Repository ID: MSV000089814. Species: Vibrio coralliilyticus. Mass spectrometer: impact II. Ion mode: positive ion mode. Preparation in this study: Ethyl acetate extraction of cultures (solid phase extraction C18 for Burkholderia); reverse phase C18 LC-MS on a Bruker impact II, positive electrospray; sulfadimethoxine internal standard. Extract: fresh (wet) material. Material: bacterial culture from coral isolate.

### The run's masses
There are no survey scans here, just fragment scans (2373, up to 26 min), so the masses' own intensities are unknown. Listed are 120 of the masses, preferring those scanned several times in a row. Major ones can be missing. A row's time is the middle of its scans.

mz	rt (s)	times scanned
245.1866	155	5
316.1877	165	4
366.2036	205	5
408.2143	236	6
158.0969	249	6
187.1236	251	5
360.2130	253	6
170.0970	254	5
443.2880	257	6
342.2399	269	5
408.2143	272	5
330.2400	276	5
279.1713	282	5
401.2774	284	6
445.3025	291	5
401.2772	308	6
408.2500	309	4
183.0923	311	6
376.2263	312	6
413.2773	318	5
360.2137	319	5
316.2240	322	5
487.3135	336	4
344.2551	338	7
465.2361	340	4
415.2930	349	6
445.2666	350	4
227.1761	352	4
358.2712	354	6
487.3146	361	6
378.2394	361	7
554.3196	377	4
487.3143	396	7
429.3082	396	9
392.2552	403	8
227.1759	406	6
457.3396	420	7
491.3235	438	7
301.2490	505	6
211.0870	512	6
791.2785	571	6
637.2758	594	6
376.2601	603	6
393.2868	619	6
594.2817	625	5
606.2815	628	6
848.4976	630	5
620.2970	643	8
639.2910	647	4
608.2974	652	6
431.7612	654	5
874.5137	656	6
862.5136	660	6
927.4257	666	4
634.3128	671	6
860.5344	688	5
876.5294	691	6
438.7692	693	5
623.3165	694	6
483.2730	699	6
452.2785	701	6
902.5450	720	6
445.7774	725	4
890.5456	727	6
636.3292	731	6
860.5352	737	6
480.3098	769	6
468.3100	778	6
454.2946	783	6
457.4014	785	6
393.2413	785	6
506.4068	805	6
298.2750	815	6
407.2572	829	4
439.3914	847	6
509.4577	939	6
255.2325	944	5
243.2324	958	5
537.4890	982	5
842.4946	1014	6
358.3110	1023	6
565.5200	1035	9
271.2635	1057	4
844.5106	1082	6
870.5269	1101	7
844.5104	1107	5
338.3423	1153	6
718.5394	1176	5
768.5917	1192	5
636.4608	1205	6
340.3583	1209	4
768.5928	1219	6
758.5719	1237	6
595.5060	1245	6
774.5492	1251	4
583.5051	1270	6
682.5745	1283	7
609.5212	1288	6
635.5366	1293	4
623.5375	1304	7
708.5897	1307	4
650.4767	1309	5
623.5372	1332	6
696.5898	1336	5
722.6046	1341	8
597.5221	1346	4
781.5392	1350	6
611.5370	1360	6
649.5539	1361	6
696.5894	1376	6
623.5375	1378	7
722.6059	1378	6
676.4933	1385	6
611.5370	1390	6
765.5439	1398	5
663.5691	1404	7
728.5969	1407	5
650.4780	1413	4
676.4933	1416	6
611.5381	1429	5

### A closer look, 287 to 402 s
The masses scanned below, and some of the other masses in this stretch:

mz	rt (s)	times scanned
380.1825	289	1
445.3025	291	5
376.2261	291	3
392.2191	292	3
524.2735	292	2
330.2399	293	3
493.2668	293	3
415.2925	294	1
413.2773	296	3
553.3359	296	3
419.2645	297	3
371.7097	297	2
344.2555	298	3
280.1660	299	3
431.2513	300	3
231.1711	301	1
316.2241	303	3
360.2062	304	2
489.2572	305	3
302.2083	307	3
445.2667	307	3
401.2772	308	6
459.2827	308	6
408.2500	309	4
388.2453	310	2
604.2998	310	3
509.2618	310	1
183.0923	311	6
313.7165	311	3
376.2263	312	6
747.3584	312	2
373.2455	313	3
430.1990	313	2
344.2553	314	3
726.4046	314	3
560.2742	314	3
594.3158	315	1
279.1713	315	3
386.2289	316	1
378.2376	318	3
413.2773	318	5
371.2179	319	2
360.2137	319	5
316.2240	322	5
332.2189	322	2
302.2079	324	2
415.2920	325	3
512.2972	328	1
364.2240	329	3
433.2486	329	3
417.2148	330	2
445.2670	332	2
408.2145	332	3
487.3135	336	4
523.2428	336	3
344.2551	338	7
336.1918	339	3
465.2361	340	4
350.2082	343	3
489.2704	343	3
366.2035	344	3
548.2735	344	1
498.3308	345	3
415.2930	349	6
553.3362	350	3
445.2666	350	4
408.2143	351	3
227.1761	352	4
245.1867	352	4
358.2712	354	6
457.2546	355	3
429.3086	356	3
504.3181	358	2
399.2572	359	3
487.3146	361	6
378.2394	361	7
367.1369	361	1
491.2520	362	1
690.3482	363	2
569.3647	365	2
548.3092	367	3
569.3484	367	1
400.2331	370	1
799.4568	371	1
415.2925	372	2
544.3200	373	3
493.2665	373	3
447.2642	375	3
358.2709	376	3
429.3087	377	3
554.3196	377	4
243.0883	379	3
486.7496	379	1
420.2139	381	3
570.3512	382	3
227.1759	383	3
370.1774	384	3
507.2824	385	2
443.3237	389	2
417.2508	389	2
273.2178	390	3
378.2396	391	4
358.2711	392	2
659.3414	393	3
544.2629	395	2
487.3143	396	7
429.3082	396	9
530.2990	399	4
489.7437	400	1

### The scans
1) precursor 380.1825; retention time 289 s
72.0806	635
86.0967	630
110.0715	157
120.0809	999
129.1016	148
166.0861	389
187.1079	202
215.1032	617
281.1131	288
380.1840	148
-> Tentatively Val-Asp-Phe, CC(C)C(N)C(=O)NC(CC(=O)O)C(=O)NC(Cc1ccccc1)C(=O)O or a related isomer (C18H25N3O6, [M+H]+). Likely class: Polypeptides.
Annotated peaks: 72.0806 = C4H10N+; 86.0967 = C5H12N+; 110.0715 = C5H8N3+; 120.0809 = C8H10N+; 129.1016 = C6H13N2O+; 166.0861 = C9H12NO2+; 187.1079 = C8H15N2O3+; 215.1032 = C9H15N2O4+; 281.1131 = C13H17N2O5+ loss of C5H9NO; 380.1840 = C18H26N3O6+ (precursor)

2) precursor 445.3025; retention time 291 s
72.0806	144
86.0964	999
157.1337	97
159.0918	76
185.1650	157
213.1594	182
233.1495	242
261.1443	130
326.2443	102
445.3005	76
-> Likely formula C21H40N4O6 ([M+H]+, ion C21H41N4O6+).
Annotated peaks: 72.0806 = C4H10N+; 86.0964 = C5H12N+; 157.1337 = C8H17N2O+; 159.0918 = C10H11N2+; 185.1650 = C10H21N2O+; 213.1594 = C11H21N2O2+; 233.1495 = C10H21N2O4+; 261.1443 = C11H21N2O5+; 326.2443 = C17H32N3O3+; 445.3005 = C21H41N4O6+ (precursor)

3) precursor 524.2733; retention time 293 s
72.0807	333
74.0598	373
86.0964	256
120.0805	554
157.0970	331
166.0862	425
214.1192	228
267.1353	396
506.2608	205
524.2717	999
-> Likely formula C24H37N5O8 ([M+H]+, ion C24H38N5O8+). Likely class: Polypeptides.
Annotated peaks: 72.0807 = C4H10N+; 74.0598 = C3H8NO+; 86.0964 = C5H12N+; 120.0805 = C8H10N+; 157.0970 = C7H13N2O2+; 166.0862 = C9H12NO2+; 214.1192 = C9H16N3O3+; 267.1353 = C16H17N3O+•; 506.2608 = C24H36N5O7+ loss of H2O; 524.2717 = C24H38N5O8+ (precursor)
Chance of each structure for C24H37N5O8 [M+H]+: CC(C)C(N)C(=O)NCC(=O)NC(C(=O)NC(C(=O)NC(Cc1ccccc1)C(=O)O)C(C)O)C(C)O (in silico), p=0.20; other, p=0.80

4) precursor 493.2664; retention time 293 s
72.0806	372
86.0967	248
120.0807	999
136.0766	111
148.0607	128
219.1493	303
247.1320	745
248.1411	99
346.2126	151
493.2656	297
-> Likely formula C24H36N4O7 ([M+H]+, ion C24H37N4O7+).
Annotated peaks: 72.0806 = C4H10N+; 86.0967 = C5H12N+; 120.0807 = C8H10N+; 136.0766 = C8H10NO+; 148.0607 = C5H10NO4+; 219.1493 = C13H19N2O+; 247.1320 = C15H19O3+; 346.2126 = C19H28N3O3+; 493.2656 = C24H37N4O7+ (precursor)
Chance of each structure for C24H36N4O7 [M+H]+: CC(C)C(NC(=O)C(N)Cc1ccccc1)C(=O)NC(C(=O)NC(CCC(=O)O)C(=O)O)C(C)C (in silico), p=0.12; CC(C)CC(NC(=O)C(NC(=O)C(N)Cc1ccccc1)C(C)C)C(=O)NC(CC(=O)O)C(=O)O (in silico), p=0.03; other, p=0.85

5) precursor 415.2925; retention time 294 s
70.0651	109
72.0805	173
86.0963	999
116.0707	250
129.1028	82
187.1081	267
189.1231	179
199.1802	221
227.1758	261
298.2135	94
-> Best ion formula, uncertain: C20H39N4O5+.
Annotated peaks: 70.0651 = C4H8N+; 72.0805 = C4H10N+; 86.0963 = C5H12N+; 116.0707 = C5H10NO2+; 129.1028 = C6H13N2O+; 187.1081 = C8H15N2O3+; 189.1231 = C8H17N2O3+; 199.1802 = C11H23N2O+; 227.1758 = C12H23N2O2+

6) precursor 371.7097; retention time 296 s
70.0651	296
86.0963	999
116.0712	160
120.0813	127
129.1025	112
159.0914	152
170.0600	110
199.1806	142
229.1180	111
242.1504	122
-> Low-mass fragments fit 159.0914 C10H11N2+, 129.1025 C6H13N2O+, 120.0813 C8H10N+, 116.0712 C5H10NO2+, 86.0963 C5H12N+, 70.0651 C4H8N+. No formula scored well. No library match.

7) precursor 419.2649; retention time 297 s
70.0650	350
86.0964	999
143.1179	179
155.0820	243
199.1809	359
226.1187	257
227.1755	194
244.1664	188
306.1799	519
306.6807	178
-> Low-mass fragments fit 155.0820 C7H11N2O2+, 143.1179 C7H15N2O+, 86.0964 C5H12N+, 70.0650 C4H8N+. No formula scored well. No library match.

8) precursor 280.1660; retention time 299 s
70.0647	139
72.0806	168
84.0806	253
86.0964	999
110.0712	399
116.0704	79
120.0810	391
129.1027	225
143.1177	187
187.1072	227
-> Composition C14H22N3O3+; not identified further. Likely class: Carboxylic acids and derivatives.
Annotated peaks: 70.0647 = C4H8N+; 72.0806 = C4H10N+; 84.0806 = C5H10N+; 86.0964 = C5H12N+; 110.0712 = C5H8N3+; 116.0704 = C5H10NO2+; 120.0810 = C8H10N+; 129.1027 = C6H13N2O+; 143.1177 = C7H15N2O+; 187.1072 = C8H15N2O3+ loss of C6H7N

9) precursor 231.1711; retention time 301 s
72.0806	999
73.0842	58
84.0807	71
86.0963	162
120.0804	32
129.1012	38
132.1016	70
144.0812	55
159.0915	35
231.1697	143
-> Likely formula C11H22N2O3 ([M+H]+, ion C11H23N2O3+). Likely class: Carboxylic acids and derivatives.
Annotated peaks: 72.0806 = C4H10N+; 84.0807 = C5H10N+; 86.0963 = C5H12N+; 132.1016 = C6H14NO2+ loss of C5H9NO; 231.1697 = C11H23N2O3+ (precursor)
Chance of each structure for C11H22N2O3 [M+H]+: Valylleucine, CC(C)CC(NC(=O)C(N)C(C)C)C(=O)O, p=0.08; ValylIsoleucine, CCC(C)C(NC(=O)C(N)C(C)C)C(=O)O, p=0.05; other, p=0.87

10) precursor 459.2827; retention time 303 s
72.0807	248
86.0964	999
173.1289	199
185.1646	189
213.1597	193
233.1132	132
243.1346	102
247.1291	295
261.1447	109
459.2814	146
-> Likely formula C21H38N4O7 ([M+H]+, ion C21H39N4O7+).
Annotated peaks: 72.0807 = C4H10N+; 86.0964 = C5H12N+; 173.1289 = C8H17N2O2+; 185.1646 = C10H21N2O+; 213.1597 = C11H21N2O2+; 233.1132 = C9H17N2O5+; 243.1346 = C11H19N2O4+; 247.1291 = C10H19N2O5+; 261.1447 = C11H21N2O5+; 459.2814 = C21H39N4O7+ (precursor)

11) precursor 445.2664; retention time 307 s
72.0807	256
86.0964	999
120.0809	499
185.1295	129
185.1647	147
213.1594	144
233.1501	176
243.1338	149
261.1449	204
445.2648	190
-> Likely formula C20H36N4O7 ([M+H]+, ion C20H37N4O7+).
Annotated peaks: 72.0807 = C4H10N+; 86.0964 = C5H12N+; 120.0809 = C8H10N+; 185.1647 = C10H21N2O+; 213.1594 = C11H21N2O2+; 233.1501 = C10H21N2O4+; 243.1338 = C11H19N2O4+; 261.1449 = C11H21N2O5+; 445.2648 = C20H37N4O7+ (precursor)

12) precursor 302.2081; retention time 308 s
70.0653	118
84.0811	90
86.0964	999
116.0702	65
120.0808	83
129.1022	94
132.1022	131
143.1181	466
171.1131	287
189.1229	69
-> Likely formula C14H27N3O4 ([M+H]+, ion C14H28N3O4+).
Annotated peaks: 70.0653 = C4H8N+; 84.0811 = C5H10N+; 86.0964 = C5H12N+; 116.0702 = C5H10NO2+; 120.0808 = C8H10N+; 129.1022 = C6H13N2O+; 132.1022 = C6H14NO2+; 143.1181 = C7H15N2O+; 171.1131 = C8H15N2O2+; 189.1229 = C8H17N2O3+

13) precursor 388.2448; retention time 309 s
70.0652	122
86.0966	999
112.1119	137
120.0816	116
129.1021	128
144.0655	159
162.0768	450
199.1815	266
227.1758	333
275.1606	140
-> Likely formula C18H33N3O6 ([M+H]+, ion C18H34N3O6+).
Annotated peaks: 70.0652 = C4H8N+; 86.0966 = C5H12N+; 112.1119 = C7H14N+; 120.0816 = C8H10N+; 129.1021 = C6H13N2O+; 144.0655 = C6H10NO3+; 162.0768 = C6H12NO4+; 227.1758 = C12H23N2O2+; 275.1606 = C12H23N2O5+

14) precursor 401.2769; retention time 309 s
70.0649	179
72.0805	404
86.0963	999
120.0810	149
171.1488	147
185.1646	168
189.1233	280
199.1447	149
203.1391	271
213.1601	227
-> Likely formula C19H36N4O5 ([M+H]+, ion C19H37N4O5+). Likely class: Polypeptides.
Annotated peaks: 70.0649 = C4H8N+; 72.0805 = C4H10N+; 86.0963 = C5H12N+; 120.0810 = C8H10N+; 171.1488 = C9H19N2O+; 185.1646 = C10H21N2O+; 189.1233 = C8H17N2O3+; 199.1447 = C10H19N2O2+; 203.1391 = C9H19N2O3+; 213.1601 = C11H21N2O2+

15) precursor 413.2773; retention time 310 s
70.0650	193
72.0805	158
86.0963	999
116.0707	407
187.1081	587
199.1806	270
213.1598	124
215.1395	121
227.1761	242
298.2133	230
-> Likely formula C20H36N4O5 ([M+H]+, ion C20H37N4O5+). Likely class: Polypeptides.
Annotated peaks: 70.0650 = C4H8N+; 72.0805 = C4H10N+; 86.0963 = C5H12N+; 116.0707 = C5H10NO2+; 187.1081 = C8H15N2O3+; 199.1806 = C11H23N2O+; 213.1598 = C11H21N2O2+; 215.1395 = C10H19N2O3+; 227.1761 = C12H23N2O2+; 298.2133 = C15H28N3O3+
Chance of each structure for C20H36N4O5 [M+H]+: CC(C)CC(N)C(=O)NC(CC(C)C)C(=O)NC(C)C(=O)N1CCCC1C(=O)O, p=0.18; CCC(C)C(N)C(=O)NC(CC(C)C)C(=O)NC(C)C(=O)N1CCCC1C(=O)O, p=0.04; CCC(C)C(NC(=O)C(N)CC(C)C)C(=O)NC(C)C(=O)N1CCCC1C(=O)O (in silico), p=0.04; other, p=0.74

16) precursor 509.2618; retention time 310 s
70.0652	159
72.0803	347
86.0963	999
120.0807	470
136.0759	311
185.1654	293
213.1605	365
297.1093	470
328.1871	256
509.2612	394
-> Likely formula C24H36N4O8 ([M+H]+, ion C24H37N4O8+).
Annotated peaks: 70.0652 = C4H8N+; 72.0803 = C4H10N+; 86.0963 = C5H12N+; 120.0807 = C8H10N+; 136.0759 = C8H10NO+; 185.1654 = C10H21N2O+; 213.1605 = C11H21N2O2+; 328.1871 = C15H26N3O5+; 509.2612 = C24H37N4O8+ (precursor)

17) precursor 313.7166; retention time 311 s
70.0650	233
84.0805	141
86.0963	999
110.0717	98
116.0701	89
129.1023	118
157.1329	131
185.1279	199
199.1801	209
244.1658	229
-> Low-mass fragments fit 86.0963 C5H12N+, 84.0805 C5H10N+, 70.0650 C4H8N+. No formula scored well. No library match.

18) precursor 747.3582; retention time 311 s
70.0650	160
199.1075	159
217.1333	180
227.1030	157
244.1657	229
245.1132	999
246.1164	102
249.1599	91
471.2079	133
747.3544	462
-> Low-mass fragments fit 70.0650 C4H8N+. No formula scored well. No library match.

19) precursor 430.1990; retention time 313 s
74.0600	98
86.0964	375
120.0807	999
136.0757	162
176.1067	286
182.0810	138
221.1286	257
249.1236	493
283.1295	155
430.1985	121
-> Likely formula C22H27N3O6 ([M+H]+, ion C22H28N3O6+). Likely class: Carboxylic acids and derivatives.
Annotated peaks: 74.0600 = C3H8NO+; 86.0964 = C5H12N+; 120.0807 = C8H10N+; 136.0757 = C8H10NO+; 176.1067 = C11H14NO+; 182.0810 = C9H12NO3+; 221.1286 = C12H17N2O2+; 249.1236 = C13H17N2O3+; 283.1295 = C13H19N2O5+; 430.1985 = C22H28N3O6+ (precursor)
Chance of each structure for C22H27N3O6 [M+H]+: Phe-Thr-Tyr, CC(O)C(NC(=O)C(N)Cc1ccccc1)C(=O)NC(Cc1ccc(O)cc1)C(=O)O, p=0.49; other, p=0.51

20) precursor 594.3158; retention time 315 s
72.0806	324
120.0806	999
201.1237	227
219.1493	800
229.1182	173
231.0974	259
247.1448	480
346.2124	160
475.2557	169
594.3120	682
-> Low-mass fragments fit 120.0806 C8H10N+, 72.0806 C4H10N+. Ranked ion formulas (unconfirmed): C31H45N3NaO7+ 0.10. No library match.

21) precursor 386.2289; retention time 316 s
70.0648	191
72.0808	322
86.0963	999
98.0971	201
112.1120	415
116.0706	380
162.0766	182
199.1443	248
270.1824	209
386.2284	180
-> Low-mass fragments fit 116.0706 C5H10NO2+, 112.1120 C7H14N+, 86.0963 C5H12N+, 72.0808 C4H10N+, 70.0648 C4H8N+. No formula scored well. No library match.

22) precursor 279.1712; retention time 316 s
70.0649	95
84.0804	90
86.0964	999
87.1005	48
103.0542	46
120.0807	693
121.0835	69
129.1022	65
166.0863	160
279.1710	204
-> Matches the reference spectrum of H-Leu-Phe-OH. Formula C15H22N2O3, ion [M+H]+, structure c1cccc(CC(NC(=O)C(N)CC(C)C)C(=O)O)c1. Isomers are not excluded. (Organic acids and derivatives > Carboxylic acids and derivatives).
Annotated peaks: 70.0649 = C4H8N+; 84.0804 = C5H10N+; 86.0964 = C5H12N+; 120.0807 = C8H10N+; 129.1022 = C6H13N2O+; 166.0863 = C9H12NO2+; 279.1710 = C15H23N2O3+ (precursor)

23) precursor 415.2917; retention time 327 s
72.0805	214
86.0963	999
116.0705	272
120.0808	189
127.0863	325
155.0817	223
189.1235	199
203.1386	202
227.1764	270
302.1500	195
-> Best ion formula, uncertain: C20H39N4O5+.
Annotated peaks: 72.0805 = C4H10N+; 86.0963 = C5H12N+; 116.0705 = C5H10NO2+; 120.0808 = C8H10N+; 127.0863 = C6H11N2O+; 155.0817 = C7H11N2O2+; 189.1235 = C8H17N2O3+; 203.1386 = C9H19N2O3+

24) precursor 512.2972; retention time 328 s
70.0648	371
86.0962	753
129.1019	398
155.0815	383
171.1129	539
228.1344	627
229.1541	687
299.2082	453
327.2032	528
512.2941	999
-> Low-mass fragments fit 171.1129 C8H15N2O2+, 155.0815 C7H11N2O2+, 129.1019 C6H13N2O+, 86.0962 C5H12N+, 70.0648 C4H8N+. No formula scored well. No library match.

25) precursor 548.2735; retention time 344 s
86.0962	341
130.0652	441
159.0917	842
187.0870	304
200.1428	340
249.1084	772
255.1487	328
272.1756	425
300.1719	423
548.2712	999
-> Best ion formula, uncertain: C26H38N5O8+. Likely class: Polypeptides.
Annotated peaks: 86.0962 = C5H12N+; 130.0652 = C9H8N+; 159.0917 = C10H11N2+; 187.0870 = C11H11N2O+; 200.1428 = C14H18N+; 249.1084 = C9H17N2O6+; 255.1487 = C16H19N2O+; 272.1756 = C16H22N3O+; 300.1719 = C19H24O3+•; 548.2712 = C26H38N5O8+ (precursor)

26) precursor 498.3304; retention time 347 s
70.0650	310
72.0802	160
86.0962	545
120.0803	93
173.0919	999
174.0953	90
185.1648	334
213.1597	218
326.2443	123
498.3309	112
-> Likely formula C24H43N5O6 ([M+H]+, ion C24H44N5O6+). Likely class: Polypeptides.
Annotated peaks: 70.0650 = C4H8N+; 72.0802 = C4H10N+; 86.0962 = C5H12N+; 120.0803 = C8H10N+; 173.0919 = C7H13N2O3+; 185.1648 = C10H21N2O+; 213.1597 = C11H21N2O2+; 326.2443 = C17H32N3O3+; 498.3309 = C24H44N5O6+ (precursor)

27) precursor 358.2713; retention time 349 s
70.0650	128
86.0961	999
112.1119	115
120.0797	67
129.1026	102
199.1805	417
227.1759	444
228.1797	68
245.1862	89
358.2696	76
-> Likely formula C18H35N3O4 ([M+H]+, ion C18H36N3O4+).
Annotated peaks: 70.0650 = C4H8N+; 86.0961 = C5H12N+; 112.1119 = C7H14N+; 120.0797 = C8H10N+; 129.1026 = C6H13N2O+; 199.1805 = C11H23N2O+; 227.1759 = C12H23N2O2+; 245.1862 = C12H25N2O3+; 358.2696 = C18H36N3O4+ (precursor)
Chance of each structure for C18H35N3O4 [M+H]+: Leu-leu-leu, CC(C)CC(N)C(=O)NC(CC(C)C)C(=O)NC(CC(C)C)C(=O)O, p=0.15; Ile-Ile-Ile, CCC(C)C(N)C(=O)NC(C(=O)NC(C(=O)O)C(C)CC)C(C)CC, p=0.04; other, p=0.81

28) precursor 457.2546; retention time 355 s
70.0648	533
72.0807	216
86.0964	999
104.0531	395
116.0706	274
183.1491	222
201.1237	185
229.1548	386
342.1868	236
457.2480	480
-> Low-mass fragments fit 116.0706 C5H10NO2+, 86.0964 C5H12N+, 72.0807 C4H10N+, 70.0648 C4H8N+. No formula scored well. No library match.

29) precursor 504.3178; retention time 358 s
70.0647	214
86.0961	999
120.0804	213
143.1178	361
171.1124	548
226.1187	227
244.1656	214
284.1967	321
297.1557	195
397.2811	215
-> Low-mass fragments fit 143.1178 C7H15N2O+, 120.0804 C8H10N+, 86.0961 C5H12N+, 70.0647 C4H8N+. No formula scored well. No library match.

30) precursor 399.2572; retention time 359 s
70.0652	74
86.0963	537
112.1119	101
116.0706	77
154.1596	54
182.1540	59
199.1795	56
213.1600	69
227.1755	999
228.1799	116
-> Low-mass fragments fit 154.1596 C10H20N+, 116.0706 C5H10NO2+, 112.1119 C7H14N+, 86.0963 C5H12N+, 70.0652 C4H8N+. No formula scored well. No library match.

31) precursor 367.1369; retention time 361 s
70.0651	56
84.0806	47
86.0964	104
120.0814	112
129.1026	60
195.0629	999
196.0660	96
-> Low-mass fragments fit 129.1026 C6H13N2O+, 86.0964 C5H12N+, 70.0651 C4H8N+. No formula scored well. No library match.

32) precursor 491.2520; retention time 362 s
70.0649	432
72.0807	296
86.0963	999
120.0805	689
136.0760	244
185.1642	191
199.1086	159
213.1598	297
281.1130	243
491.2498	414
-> Low-mass fragments fit 136.0760 C8H10NO+, 120.0805 C8H10N+, 86.0963 C5H12N+, 72.0807 C4H10N+, 70.0649 C4H8N+. No formula scored well. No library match.

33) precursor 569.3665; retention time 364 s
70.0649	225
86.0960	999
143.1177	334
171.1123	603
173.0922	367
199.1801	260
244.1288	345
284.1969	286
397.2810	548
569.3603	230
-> Low-mass fragments fit 173.0922 C7H13N2O3+, 143.1177 C7H15N2O+, 86.0960 C5H12N+, 70.0649 C4H8N+. Ranked ion formulas (unconfirmed): C27H49N6O7+ 0.16. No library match.

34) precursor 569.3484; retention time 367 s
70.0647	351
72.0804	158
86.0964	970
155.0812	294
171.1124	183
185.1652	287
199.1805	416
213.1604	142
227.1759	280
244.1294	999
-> Low-mass fragments fit 171.1124 C8H15N2O2+, 155.0812 C7H11N2O2+, 86.0964 C5H12N+, 72.0804 C4H10N+, 70.0647 C4H8N+. No formula scored well. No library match.

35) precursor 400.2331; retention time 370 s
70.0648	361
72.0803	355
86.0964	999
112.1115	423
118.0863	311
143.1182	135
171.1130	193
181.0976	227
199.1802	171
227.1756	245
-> Low-mass fragments fit 171.1130 C8H15N2O2+, 143.1182 C7H15N2O+, 118.0863 C5H12NO2+, 112.1115 C7H14N+, 86.0964 C5H12N+, 72.0803 C4H10N+, 70.0648 C4H8N+. No formula scored well. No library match.

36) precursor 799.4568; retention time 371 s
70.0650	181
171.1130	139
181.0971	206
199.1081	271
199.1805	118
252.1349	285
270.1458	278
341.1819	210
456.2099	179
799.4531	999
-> Low-mass fragments fit 171.1130 C8H15N2O2+, 70.0650 C4H8N+. No formula scored well. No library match.

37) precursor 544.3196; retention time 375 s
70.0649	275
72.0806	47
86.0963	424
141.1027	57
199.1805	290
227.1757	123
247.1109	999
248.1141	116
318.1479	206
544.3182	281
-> Low-mass fragments fit 141.1027 C7H13N2O+, 86.0963 C5H12N+, 70.0649 C4H8N+. No formula scored well. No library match.

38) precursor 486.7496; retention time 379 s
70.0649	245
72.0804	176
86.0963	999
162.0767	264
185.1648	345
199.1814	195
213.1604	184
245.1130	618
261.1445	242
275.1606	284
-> Low-mass fragments fit 86.0963 C5H12N+, 72.0804 C4H10N+, 70.0649 C4H8N+. No formula scored well. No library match.

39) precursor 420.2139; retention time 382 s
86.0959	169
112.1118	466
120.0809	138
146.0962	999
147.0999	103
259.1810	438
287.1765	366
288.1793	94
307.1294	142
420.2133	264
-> Best ion formula, uncertain: C21H30N3O6+.
Annotated peaks: 86.0959 = C5H12N+; 112.1118 = C7H14N+; 120.0809 = C8H10N+; 146.0962 = C10H12N+; 259.1810 = C16H23N2O+; 307.1294 = C15H19N2O5+; 420.2133 = C21H30N3O6+ (precursor)

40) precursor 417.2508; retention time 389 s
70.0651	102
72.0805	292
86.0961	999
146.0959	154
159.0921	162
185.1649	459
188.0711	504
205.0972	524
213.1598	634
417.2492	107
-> Tentatively CCC(C)C(N)C(=O)NC(C(=O)NC(Cc1c[nH]c2ccccc12)C(=O)O)C(C)C or a related isomer (C22H32N4O4, [M+H]+). Likely class: Polypeptides.
Annotated peaks: 70.0651 = C4H8N+; 72.0805 = C4H10N+; 86.0961 = C5H12N+; 146.0959 = C10H12N+; 159.0921 = C10H11N2+; 185.1649 = C10H21N2O+; 188.0711 = C11H10NO2+; 205.0972 = C11H13N2O2+; 213.1598 = C11H21N2O2+; 417.2492 = C22H33N4O4+ (precursor)
Chance of each structure for C22H32N4O4 [M+H]+: CCC(C)C(N)C(=O)NC(C(=O)NC(Cc1c[nH]c2ccccc12)C(=O)O)C(C)C, p=0.15; CCC(C)C(NC(=O)C(N)C(C)C)C(=O)NC(Cc1c[nH]c2ccccc12)C(=O)O, p=0.08; CC(C)CC(N)C(=O)NC(C(=O)NC(Cc1c[nH]c2ccccc12)C(=O)O)C(C)C, p=0.08; other, p=0.69

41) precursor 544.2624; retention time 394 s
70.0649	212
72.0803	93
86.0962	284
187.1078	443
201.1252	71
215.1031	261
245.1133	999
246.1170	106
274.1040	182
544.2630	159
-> Low-mass fragments fit 86.0962 C5H12N+, 72.0803 C4H10N+, 70.0649 C4H8N+. No formula scored well. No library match.

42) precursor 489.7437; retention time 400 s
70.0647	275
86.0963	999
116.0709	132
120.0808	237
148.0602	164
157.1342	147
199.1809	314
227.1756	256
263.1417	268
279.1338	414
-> Low-mass fragments fit 120.0808 C8H10N+, 116.0709 C5H10NO2+, 86.0963 C5H12N+, 70.0647 C4H8N+. No formula scored well. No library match.

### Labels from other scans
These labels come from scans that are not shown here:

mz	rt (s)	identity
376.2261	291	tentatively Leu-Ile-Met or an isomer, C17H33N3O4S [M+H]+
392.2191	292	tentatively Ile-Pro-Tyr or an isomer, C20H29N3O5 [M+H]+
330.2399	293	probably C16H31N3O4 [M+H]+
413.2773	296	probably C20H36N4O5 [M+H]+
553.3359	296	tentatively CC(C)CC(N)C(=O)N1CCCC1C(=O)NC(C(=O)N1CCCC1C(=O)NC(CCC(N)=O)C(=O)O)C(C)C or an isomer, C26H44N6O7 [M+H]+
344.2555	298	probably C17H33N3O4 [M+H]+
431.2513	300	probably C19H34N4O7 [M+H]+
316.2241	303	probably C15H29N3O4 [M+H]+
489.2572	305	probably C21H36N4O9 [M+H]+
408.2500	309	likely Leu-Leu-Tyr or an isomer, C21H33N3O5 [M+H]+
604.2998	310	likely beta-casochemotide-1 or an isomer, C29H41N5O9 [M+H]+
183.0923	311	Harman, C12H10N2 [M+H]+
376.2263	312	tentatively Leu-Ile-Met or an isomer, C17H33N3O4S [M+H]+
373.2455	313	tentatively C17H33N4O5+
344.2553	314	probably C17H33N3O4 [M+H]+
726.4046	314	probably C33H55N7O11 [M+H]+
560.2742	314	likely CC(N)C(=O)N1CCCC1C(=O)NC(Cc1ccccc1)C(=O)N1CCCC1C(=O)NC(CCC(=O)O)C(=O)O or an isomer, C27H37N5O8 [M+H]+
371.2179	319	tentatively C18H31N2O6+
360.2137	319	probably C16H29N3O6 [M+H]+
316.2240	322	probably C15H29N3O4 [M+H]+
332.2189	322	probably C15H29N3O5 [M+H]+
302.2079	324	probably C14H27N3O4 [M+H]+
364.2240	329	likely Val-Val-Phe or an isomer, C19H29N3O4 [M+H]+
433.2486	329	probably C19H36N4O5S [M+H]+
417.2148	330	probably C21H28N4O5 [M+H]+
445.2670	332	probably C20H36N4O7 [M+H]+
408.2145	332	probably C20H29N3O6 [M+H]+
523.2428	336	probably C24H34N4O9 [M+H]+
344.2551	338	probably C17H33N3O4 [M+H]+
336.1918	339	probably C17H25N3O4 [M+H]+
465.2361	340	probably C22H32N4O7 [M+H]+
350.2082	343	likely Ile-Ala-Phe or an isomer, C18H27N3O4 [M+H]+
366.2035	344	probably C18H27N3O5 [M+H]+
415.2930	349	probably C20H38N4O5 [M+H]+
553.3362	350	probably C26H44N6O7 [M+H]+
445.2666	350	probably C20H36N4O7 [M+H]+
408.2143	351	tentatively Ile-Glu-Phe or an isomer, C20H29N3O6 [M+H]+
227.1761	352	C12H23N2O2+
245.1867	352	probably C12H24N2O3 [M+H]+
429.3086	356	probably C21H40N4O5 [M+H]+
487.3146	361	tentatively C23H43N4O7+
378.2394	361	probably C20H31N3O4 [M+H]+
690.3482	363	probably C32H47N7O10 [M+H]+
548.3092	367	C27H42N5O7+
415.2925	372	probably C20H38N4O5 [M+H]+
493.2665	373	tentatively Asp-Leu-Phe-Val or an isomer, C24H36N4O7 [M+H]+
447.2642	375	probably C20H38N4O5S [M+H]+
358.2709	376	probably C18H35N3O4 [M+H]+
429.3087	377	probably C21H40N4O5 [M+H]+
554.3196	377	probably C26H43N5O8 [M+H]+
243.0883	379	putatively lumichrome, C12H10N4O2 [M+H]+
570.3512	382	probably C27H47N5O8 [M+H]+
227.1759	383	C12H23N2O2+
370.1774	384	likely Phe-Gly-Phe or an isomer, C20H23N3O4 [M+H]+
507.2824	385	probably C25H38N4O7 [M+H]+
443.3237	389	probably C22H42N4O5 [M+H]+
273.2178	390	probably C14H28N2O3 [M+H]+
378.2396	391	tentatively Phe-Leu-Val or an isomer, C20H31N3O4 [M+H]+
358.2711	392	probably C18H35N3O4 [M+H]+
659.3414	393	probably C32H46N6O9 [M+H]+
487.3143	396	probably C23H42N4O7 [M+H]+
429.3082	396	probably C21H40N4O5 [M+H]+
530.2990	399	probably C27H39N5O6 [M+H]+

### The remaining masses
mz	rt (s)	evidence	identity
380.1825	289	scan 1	tentatively Val-Asp-Phe or an isomer, C18H25N3O6 [M+H]+
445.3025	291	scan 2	probably C21H40N4O6 [M+H]+
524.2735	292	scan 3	probably C24H37N5O8 [M+H]+
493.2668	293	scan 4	probably C24H36N4O7 [M+H]+
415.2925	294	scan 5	tentatively C20H39N4O5+
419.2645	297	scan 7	unassigned
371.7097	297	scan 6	unassigned
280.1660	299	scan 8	C14H22N3O3+
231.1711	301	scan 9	probably C11H22N2O3 [M+H]+
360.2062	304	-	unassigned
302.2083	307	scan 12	probably C14H27N3O4 [M+H]+
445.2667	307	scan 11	probably C20H36N4O7 [M+H]+
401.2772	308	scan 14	probably C19H36N4O5 [M+H]+
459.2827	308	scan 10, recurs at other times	probably C21H38N4O7 [M+H]+ (perhaps background, or a peak's tail)
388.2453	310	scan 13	probably C18H33N3O6 [M+H]+
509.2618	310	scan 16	probably C24H36N4O8 [M+H]+
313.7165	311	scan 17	unassigned
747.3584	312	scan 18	unassigned
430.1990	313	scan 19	probably C22H27N3O6 [M+H]+
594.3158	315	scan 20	unassigned
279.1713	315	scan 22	putatively H-Leu-Phe-OH or an isomer, C15H22N2O3 [M+H]+
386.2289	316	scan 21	unassigned
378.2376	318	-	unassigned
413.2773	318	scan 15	probably C20H36N4O5 [M+H]+
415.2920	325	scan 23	tentatively C20H39N4O5+
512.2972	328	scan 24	unassigned
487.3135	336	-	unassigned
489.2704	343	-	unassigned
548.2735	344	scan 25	tentatively C26H38N5O8+
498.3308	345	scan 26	probably C24H43N5O6 [M+H]+
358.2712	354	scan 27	probably C18H35N3O4 [M+H]+
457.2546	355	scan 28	unassigned
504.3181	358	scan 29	unassigned
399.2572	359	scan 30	unassigned
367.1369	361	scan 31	unassigned
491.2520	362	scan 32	unassigned
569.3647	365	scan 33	unassigned
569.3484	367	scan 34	unassigned
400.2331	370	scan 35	unassigned
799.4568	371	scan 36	unassigned
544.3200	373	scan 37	unassigned
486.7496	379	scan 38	unassigned
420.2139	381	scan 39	tentatively C21H30N3O6+
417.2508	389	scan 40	tentatively CCC(C)C(N)C(=O)NC(C(=O)NC(Cc1c[nH]c2ccccc12)C(=O)O)C(C)C or an isomer, C22H32N4O4 [M+H]+
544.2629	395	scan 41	unassigned
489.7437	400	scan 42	unassigned